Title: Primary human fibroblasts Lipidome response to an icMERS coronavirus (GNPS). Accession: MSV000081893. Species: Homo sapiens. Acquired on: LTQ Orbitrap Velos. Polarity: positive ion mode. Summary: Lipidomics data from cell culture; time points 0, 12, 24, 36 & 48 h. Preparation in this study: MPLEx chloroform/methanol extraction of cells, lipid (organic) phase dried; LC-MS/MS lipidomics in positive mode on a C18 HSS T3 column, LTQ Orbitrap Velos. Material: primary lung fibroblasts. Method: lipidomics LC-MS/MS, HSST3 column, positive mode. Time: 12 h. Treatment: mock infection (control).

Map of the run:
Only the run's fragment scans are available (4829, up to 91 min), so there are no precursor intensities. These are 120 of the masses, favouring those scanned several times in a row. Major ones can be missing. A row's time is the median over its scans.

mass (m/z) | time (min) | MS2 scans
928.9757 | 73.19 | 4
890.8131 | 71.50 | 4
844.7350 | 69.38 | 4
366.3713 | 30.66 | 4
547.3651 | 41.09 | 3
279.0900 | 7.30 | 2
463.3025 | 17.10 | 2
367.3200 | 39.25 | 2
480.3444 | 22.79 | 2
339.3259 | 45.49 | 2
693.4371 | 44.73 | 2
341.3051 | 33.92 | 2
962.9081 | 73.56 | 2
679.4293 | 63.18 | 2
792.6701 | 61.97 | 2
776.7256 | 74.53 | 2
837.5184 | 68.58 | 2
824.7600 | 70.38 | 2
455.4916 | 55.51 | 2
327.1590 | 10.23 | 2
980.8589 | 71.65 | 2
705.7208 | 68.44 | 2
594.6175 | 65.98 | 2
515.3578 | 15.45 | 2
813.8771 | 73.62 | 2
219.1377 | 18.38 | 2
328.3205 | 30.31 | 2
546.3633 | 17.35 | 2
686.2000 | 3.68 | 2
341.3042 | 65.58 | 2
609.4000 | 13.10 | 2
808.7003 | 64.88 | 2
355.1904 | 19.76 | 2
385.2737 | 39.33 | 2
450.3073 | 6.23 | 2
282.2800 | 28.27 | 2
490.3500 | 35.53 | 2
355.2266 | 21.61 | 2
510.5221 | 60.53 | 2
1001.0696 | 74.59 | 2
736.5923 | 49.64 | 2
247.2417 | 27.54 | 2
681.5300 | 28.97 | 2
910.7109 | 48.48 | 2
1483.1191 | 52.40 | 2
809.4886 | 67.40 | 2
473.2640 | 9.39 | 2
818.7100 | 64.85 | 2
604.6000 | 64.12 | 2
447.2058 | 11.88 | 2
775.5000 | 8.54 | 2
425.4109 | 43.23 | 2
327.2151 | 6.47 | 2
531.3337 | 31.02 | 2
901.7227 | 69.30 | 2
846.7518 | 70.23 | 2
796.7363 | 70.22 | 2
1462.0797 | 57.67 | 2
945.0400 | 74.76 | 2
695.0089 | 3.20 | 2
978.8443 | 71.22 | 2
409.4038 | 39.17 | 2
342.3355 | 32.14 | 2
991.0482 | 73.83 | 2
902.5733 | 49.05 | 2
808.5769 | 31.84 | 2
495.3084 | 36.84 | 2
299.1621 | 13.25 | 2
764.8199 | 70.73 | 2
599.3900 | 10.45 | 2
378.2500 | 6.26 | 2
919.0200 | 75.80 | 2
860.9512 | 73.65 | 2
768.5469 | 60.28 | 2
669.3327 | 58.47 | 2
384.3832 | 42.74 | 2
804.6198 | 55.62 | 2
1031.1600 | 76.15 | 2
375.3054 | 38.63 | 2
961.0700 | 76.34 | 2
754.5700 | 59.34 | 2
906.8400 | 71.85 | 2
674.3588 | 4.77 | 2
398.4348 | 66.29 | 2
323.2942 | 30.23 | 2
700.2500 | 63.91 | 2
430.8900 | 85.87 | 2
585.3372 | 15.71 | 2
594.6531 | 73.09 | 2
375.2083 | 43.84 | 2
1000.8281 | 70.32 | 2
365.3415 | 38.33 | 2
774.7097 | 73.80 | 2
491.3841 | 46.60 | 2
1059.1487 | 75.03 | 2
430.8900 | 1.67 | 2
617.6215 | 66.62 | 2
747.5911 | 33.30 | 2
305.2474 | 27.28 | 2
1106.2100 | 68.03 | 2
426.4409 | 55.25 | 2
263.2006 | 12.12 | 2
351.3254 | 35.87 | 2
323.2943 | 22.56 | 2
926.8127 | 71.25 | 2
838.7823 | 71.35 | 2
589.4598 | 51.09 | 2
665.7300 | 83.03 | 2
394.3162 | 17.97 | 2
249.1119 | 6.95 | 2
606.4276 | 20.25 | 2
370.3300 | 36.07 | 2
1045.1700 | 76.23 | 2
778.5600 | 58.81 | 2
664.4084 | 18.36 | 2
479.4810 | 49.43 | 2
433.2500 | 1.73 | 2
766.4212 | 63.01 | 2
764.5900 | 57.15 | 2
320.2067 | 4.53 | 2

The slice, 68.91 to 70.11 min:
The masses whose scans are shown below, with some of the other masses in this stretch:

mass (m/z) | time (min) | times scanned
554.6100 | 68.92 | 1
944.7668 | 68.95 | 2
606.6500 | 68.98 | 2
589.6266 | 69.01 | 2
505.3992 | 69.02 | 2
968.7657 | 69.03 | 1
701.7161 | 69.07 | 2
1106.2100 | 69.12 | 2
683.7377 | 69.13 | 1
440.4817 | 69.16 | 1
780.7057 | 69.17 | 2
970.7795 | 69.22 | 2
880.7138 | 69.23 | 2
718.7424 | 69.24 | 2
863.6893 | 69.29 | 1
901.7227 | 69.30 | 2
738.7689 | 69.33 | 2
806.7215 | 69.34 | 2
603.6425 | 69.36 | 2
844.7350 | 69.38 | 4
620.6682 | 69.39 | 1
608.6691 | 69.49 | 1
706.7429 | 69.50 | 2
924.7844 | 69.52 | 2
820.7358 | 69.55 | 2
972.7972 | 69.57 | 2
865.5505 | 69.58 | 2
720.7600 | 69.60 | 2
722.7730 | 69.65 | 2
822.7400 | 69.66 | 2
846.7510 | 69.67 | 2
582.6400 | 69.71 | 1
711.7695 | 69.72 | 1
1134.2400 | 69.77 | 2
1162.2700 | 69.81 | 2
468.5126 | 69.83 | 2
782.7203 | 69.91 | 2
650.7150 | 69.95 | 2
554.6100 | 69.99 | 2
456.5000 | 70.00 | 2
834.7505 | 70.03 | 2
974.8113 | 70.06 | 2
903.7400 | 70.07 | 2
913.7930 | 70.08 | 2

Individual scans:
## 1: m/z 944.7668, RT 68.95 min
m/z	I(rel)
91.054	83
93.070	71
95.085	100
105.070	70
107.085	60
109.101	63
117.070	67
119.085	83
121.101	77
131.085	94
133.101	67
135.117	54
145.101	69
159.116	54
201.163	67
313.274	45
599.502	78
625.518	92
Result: Level 3: TG 58:10 | C61H98O6 | [M+NH4]+. Only the total of carbons and double bonds is known.
Fragment ions:
- 625.518 C41H69O4+
- 599.502 C39H67O4+
- 313.274 C19H37O3+
- 201.163 C15H21+
- 159.116 C12H15+
- 145.101 C11H13+
- 135.117 C10H15+
- 133.101 C10H13+
- 131.085 C10H11+
- 121.101 C9H13+
- 119.085 C9H11+
- 117.070 C9H9+
- 109.101 C8H13+
- 107.085 C8H11+
- 105.070 C8H9+
- 95.085 C7H11+
- 93.070 C7H9+
- 91.054 C7H7+

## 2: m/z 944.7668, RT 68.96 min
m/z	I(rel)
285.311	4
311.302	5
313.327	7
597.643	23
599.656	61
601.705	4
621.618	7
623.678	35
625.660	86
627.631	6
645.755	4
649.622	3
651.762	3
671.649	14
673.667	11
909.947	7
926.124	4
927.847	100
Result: Best ion formula, uncertain: C61H102NO6+.

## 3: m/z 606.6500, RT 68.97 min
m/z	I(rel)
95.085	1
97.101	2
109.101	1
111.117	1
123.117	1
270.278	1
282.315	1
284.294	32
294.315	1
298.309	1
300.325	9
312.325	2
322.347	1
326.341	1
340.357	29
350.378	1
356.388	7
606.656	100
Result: Best ion formula, uncertain: C41H84NO+.
Fragment ions:
- 606.656 C41H84NO+ precursor
- 356.388 C23H50NO+
- 340.357 C22H46NO+
- 312.325 C20H42NO+
- 300.325 C19H42NO+
- 284.294 C18H38NO+
- 97.101 C7H13+
Structure candidates for C41H83NO [M+H]+, most likely first:
- 0.07 CCCCCCCCCCCCCCCCCCCCCC(=O)NCCCCCCCCCCCCCCCCCCC (in silico)
- 0.05 CCCCCCCCCCCCCCCCCCCCCCCNC(=O)CCCCCCCCCCCCCCCCC (in silico)
- 0.88 none of these

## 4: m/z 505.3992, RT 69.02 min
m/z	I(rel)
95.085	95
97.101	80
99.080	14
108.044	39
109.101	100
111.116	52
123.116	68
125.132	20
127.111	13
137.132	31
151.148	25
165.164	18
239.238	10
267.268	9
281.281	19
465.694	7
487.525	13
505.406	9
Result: Ranked ion formulas (unconfirmed): C30H53N2O4+ 0.57; C35H53O2+ 0.11. Top candidate: [M+H]+ of C30H52N2O4. Assuming C30H53N2O4+: assigned ions: 281.281 C19H37O+, 267.268 C18H35O+, 239.238 C16H31O+, 165.164 C12H21+, 151.148 C11H19+, 137.132 C10H17+, 127.111 C8H15O+, 125.132 C9H17+, 123.116 C9H15+, 111.116 C8H15+, 109.101 C8H13+, 108.044 C6H6NO+, 99.080 C6H11O+, 97.101 C7H13+, 95.085 C7H11+. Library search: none.

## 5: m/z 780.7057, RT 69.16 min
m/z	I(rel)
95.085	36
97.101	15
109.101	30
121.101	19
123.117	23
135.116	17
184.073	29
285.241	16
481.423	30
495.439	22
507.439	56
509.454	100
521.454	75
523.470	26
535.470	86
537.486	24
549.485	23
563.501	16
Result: Lipid: TG 45:1 (C48H90O6, [M+NH4]+). Sum composition; the individual chains are not resolved.
Fragment ions:
- 563.501 C36H67O4+
- 549.485 C35H65O4+
- 537.486 C34H65O4+
- 535.470 C34H63O4+
- 523.470 C33H63O4+
- 521.454 C33H61O4+
- 509.454 C32H61O4+
- 507.439 C32H59O4+
- 495.439 C31H59O4+
- 481.423 C30H57O4+
- 285.241 C17H33O3+
- 135.116 C10H15+
- 123.117 C9H15+
- 121.101 C9H13+
- 109.101 C8H13+
- 97.101 C7H13+
- 95.085 C7H11+

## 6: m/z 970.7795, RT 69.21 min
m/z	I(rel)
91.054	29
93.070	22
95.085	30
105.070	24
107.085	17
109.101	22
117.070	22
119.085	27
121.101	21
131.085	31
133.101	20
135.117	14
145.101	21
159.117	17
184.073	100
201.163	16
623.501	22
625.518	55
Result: Level 3: TG 60:11 | C63H100O6 | [M+NH4]+. Only the total of carbons and double bonds is known.
Fragment ions:
- 625.518 C41H69O4+
- 623.501 C41H67O4+
- 201.163 C15H21+
- 159.117 C12H15+
- 145.101 C11H13+
- 135.117 C10H15+
- 133.101 C10H13+
- 131.085 C10H11+
- 121.101 C9H13+
- 119.085 C9H11+
- 117.070 C9H9+
- 109.101 C8H13+
- 107.085 C8H11+
- 105.070 C8H9+
- 95.085 C7H11+
- 93.070 C7H9+
- 91.054 C7H7+

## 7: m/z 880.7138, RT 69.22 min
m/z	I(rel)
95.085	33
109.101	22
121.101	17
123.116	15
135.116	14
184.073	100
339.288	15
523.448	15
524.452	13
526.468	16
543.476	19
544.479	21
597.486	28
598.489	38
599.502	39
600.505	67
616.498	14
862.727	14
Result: Lipid: PC O-44:4 (C52H98NO7P, [M+H]+). Sum composition; the individual chains are not resolved.
Fragment ions:
- 599.502 C39H67O4+
- 597.486 C32H70O7P+
- 543.476 C36H63O3+
- 523.448 C29H64O5P+
- 339.288 C21H39O3+
- 184.073 C5H15NO4P+
- 135.116 C10H15+
- 123.116 C9H15+
- 121.101 C9H13+
- 109.101 C8H13+
- 95.085 C7H11+

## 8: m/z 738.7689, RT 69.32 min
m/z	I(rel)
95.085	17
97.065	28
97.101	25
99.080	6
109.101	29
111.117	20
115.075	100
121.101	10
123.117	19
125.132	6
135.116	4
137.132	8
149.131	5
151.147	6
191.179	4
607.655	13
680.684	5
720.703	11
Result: Low-mass fragments fit 137.132 C10H17+, 125.132 C9H17+, 123.117 C9H15+, 121.101 C9H13+, 111.117 C8H15+, 109.101 C8H13+, 97.101 C7H13+, 95.085 C7H11+. Ranked ion formulas (unconfirmed): C48H100NO3+ 0.42. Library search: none.

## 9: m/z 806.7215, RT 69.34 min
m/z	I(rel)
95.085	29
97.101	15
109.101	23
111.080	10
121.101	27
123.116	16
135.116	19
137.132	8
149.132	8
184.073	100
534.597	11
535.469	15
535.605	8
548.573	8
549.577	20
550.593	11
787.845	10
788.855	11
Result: Low-mass fragments fit 149.132 C11H17+, 137.132 C10H17+, 135.116 C10H15+, 123.116 C9H15+, 121.101 C9H13+, 109.101 C8H13+, 97.101 C7H13+, 95.085 C7H11+. Formula: undetermined. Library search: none.

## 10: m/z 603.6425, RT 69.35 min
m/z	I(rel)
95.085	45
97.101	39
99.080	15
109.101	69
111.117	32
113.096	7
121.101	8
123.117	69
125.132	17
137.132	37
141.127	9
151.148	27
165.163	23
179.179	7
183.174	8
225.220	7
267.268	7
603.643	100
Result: Best ion formula, uncertain: C42H83O+.
Fragment ions:
- 603.643 C42H83O+ precursor
- 267.268 C18H35O+
- 225.220 C15H29O+
- 183.174 C12H23O+
- 179.179 C13H23+
- 165.163 C12H21+
- 151.148 C11H19+
- 141.127 C9H17O+
- 137.132 C10H17+
- 125.132 C9H17+
- 123.117 C9H15+
- 121.101 C9H13+
- 113.096 C7H13O+
- 111.117 C8H15+
- 109.101 C8H13+
- 99.080 C6H11O+
- 97.101 C7H13+
- 95.085 C7H11+

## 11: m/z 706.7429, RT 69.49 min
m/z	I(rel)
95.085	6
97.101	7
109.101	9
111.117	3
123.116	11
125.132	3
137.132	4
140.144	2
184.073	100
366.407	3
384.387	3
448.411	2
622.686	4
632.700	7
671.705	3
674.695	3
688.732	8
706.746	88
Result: Low-mass fragments fit 123.116 C9H15+, 109.101 C8H13+, 97.101 C7H13+, 95.085 C7H11+. Formula: undetermined. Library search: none.

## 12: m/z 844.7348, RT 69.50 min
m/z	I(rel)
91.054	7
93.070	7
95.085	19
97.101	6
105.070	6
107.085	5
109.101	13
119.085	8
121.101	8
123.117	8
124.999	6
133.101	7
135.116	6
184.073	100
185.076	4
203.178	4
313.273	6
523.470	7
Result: Low-mass fragments fit 135.116 C10H15+, 133.101 C10H13+, 123.117 C9H15+, 121.101 C9H13+, 119.085 C9H11+, 109.101 C8H13+, 107.085 C8H11+, 105.070 C8H9+, 97.101 C7H13+, 95.085 C7H11+, 93.070 C7H9+, 91.054 C7H7+. Formula: undetermined. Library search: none.

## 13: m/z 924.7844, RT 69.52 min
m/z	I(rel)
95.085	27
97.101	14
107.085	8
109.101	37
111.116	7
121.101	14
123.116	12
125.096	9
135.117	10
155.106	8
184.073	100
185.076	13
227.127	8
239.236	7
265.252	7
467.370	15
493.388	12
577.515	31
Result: Low-mass fragments fit 135.117 C10H15+, 123.116 C9H15+, 121.101 C9H13+, 111.116 C8H15+, 109.101 C8H13+, 107.085 C8H11+, 97.101 C7H13+, 95.085 C7H11+. Formula: undetermined. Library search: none.

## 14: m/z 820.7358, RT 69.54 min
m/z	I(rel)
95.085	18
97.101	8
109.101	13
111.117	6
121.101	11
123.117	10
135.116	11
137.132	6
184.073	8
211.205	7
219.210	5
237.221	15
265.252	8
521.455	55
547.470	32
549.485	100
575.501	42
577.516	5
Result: Lipid: TG 48:2 (C51H94O6, [M+NH4]+). Sum composition; the individual chains are not resolved.
Fragment ions:
- 577.516 C37H69O4+
- 575.501 C37H67O4+
- 549.485 C35H65O4+
- 547.470 C35H63O4+
- 521.455 C33H61O4+
- 265.252 C18H33O+
- 237.221 C16H29O+
- 219.210 C16H27+
- 211.205 C14H27O+
- 137.132 C10H17+
- 135.116 C10H15+
- 123.117 C9H15+
- 121.101 C9H13+
- 111.117 C8H15+
- 109.101 C8H13+
- 97.101 C7H13+
- 95.085 C7H11+

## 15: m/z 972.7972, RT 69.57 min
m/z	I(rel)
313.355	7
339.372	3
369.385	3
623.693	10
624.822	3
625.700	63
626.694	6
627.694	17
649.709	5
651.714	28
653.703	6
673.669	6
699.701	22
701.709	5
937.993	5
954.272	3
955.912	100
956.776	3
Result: Best ion formula, uncertain: C63H106NO6+.

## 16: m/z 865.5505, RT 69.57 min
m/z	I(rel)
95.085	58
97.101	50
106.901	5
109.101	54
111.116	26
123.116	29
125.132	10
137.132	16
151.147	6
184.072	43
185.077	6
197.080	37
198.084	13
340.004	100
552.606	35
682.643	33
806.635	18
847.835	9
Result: Low-mass fragments fit 137.132 C10H17+, 125.132 C9H17+, 123.116 C9H15+, 111.116 C8H15+, 109.101 C8H13+, 97.101 C7H13+, 95.085 C7H11+. Formula: undetermined. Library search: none.

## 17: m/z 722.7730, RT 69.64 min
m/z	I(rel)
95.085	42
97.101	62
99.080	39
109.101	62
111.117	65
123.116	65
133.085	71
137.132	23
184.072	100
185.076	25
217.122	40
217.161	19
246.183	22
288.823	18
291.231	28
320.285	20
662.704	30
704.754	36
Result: Low-mass fragments fit 137.132 C10H17+, 123.116 C9H15+, 111.117 C8H15+, 109.101 C8H13+, 97.101 C7H13+, 95.085 C7H11+. Formula: undetermined. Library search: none.

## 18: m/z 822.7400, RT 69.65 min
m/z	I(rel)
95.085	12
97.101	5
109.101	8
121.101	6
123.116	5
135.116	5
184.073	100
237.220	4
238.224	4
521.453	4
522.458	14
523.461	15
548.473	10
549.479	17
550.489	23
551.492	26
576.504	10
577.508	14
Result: Low-mass fragments fit 135.116 C10H15+, 123.116 C9H15+, 121.101 C9H13+, 109.101 C8H13+, 95.085 C7H11+. Formula: undetermined. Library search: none.

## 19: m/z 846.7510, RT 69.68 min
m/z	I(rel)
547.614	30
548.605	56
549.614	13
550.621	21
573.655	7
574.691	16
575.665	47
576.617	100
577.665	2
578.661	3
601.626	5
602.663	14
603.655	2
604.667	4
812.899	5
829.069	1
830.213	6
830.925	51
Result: The ion is C53H100NO6+. This scan alone may not settle the call.

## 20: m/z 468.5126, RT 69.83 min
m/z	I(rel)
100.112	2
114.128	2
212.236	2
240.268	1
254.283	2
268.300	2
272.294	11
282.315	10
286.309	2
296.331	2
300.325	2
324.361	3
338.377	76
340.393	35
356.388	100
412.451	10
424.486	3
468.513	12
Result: Best ion formula, uncertain: C31H66NO+.
Fragment ions:
- 468.513 C31H66NO+ precursor
- 412.451 C27H58NO+ (C4H8 lost)
- 356.388 C23H50NO+
- 340.393 C23H50N+
- 338.377 C23H48N+
- 282.315 C19H40N+
- 272.294 C17H38NO+

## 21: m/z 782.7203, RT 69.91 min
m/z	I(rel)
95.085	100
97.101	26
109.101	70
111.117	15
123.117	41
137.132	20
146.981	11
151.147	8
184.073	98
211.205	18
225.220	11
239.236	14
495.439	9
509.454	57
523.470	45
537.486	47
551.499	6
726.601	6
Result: triacylglycerol; TG 45:0; C48H92O6; [M+NH4]+. Only the total of carbons and double bonds is known.
Fragment ions:
- 551.499 C35H67O4+
- 537.486 C34H65O4+
- 523.470 C33H63O4+
- 509.454 C32H61O4+
- 495.439 C31H59O4+
- 239.236 C16H31O+
- 225.220 C15H29O+
- 211.205 C14H27O+
- 151.147 C11H19+
- 137.132 C10H17+
- 123.117 C9H15+
- 111.117 C8H15+
- 109.101 C8H13+
- 97.101 C7H13+
- 95.085 C7H11+

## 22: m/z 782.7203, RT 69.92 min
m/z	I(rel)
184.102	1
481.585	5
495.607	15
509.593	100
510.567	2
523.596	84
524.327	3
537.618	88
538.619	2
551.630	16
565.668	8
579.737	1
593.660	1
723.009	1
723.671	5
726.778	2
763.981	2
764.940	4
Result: Best ion formula, uncertain: C48H96NO6+. This scan alone may not settle the call.

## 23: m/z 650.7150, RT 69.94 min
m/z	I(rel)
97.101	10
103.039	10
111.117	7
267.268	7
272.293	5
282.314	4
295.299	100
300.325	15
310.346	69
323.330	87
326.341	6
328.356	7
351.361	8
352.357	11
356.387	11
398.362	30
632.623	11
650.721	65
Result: Low-mass fragments fit 111.117 C8H15+, 103.039 C4H7O3+, 97.101 C7H13+. Ranked ion formulas (unconfirmed): C44H92NO+ 0.32. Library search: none.

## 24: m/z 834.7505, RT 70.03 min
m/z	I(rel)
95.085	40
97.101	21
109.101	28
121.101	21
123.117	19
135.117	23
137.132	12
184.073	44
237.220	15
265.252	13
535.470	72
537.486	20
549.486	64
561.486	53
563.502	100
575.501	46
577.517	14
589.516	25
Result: triacylglycerol; TG 49:2; C52H96O6; [M+NH4]+. Only the total of carbons and double bonds is known.
Fragment ions:
- 589.516 C38H69O4+
- 577.517 C37H69O4+
- 575.501 C37H67O4+
- 563.502 C36H67O4+
- 561.486 C36H65O4+
- 549.486 C35H65O4+
- 537.486 C34H65O4+
- 535.470 C34H63O4+
- 265.252 C18H33O+
- 237.220 C16H29O+
- 137.132 C10H17+
- 135.117 C10H15+
- 123.117 C9H15+
- 121.101 C9H13+
- 109.101 C8H13+
- 97.101 C7H13+
- 95.085 C7H11+

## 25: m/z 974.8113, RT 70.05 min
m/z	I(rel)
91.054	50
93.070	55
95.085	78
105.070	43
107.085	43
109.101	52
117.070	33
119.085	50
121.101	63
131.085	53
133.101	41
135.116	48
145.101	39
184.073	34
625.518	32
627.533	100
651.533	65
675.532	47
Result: Lipid: TG 60:9 (C63H104O6, [M+NH4]+). Sum composition; the individual chains are not resolved.
Fragment ions:
- 675.532 C45H71O4+
- 651.533 C43H71O4+
- 627.533 C41H71O4+
- 625.518 C41H69O4+
- 145.101 C11H13+
- 135.116 C10H15+
- 133.101 C10H13+
- 131.085 C10H11+
- 121.101 C9H13+
- 119.085 C9H11+
- 117.070 C9H9+
- 109.101 C8H13+
- 107.085 C8H11+
- 105.070 C8H9+
- 95.085 C7H11+
- 93.070 C7H9+
- 91.054 C7H7+

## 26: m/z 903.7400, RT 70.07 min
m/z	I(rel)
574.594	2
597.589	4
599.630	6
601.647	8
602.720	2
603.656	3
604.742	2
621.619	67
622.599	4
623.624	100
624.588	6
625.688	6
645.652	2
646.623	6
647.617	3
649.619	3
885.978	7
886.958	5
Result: Best ion formula, uncertain: C57H100NaO6+. This scan alone may not settle the call.

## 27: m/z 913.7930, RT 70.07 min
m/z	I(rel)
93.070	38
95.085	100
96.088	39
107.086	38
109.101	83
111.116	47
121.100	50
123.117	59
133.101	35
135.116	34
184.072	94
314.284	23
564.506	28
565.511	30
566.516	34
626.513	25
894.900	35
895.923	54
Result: Low-mass fragments fit 135.116 C10H15+, 133.101 C10H13+, 123.117 C9H15+, 111.116 C8H15+, 109.101 C8H13+, 107.086 C8H11+, 95.085 C7H11+, 93.070 C7H9+. Formula: undetermined. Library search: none.

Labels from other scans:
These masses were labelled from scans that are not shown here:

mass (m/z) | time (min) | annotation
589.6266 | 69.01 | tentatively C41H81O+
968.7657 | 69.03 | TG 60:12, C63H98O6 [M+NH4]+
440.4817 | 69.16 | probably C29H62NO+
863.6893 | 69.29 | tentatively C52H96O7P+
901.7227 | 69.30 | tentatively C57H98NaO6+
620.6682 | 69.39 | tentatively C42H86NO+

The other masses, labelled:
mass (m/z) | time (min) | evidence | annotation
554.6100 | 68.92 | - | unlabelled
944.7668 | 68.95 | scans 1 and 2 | TG 58:10, C61H98O6 [M+NH4]+
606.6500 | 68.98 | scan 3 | tentatively C41H84NO+
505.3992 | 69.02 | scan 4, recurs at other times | unlabelled (perhaps background, or a peak's tail)
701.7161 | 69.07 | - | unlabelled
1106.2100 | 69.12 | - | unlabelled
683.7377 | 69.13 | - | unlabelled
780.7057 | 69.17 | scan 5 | TG 45:1, C48H90O6 [M+NH4]+
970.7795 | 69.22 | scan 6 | TG 60:11, C63H100O6 [M+NH4]+
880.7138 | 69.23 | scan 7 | PC O-44:4, C52H98NO7P [M+H]+
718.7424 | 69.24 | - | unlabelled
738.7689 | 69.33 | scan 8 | unlabelled
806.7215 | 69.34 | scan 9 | unlabelled
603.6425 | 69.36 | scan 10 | tentatively C42H83O+
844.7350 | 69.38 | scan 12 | unlabelled
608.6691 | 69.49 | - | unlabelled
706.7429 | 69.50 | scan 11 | unlabelled
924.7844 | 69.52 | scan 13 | unlabelled
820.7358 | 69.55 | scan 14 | TG 48:2, C51H94O6 [M+NH4]+
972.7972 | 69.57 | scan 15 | tentatively C63H106NO6+
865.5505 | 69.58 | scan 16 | unlabelled
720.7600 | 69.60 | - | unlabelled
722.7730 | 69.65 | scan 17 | unlabelled
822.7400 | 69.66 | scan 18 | unlabelled
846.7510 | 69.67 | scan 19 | probably C53H100NO6+
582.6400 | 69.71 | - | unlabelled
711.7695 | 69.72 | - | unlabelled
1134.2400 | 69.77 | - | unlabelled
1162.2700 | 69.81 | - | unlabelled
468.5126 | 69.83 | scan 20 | tentatively C31H66NO+
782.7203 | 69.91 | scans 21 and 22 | TG 45:0, C48H92O6 [M+NH4]+
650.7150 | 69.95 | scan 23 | unlabelled
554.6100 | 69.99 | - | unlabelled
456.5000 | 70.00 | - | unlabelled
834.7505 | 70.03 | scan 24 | TG 49:2, C52H96O6 [M+NH4]+
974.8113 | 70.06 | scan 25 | TG 60:9, C63H104O6 [M+NH4]+
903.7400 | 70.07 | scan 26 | tentatively C57H100NaO6+
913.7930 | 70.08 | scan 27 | unlabelled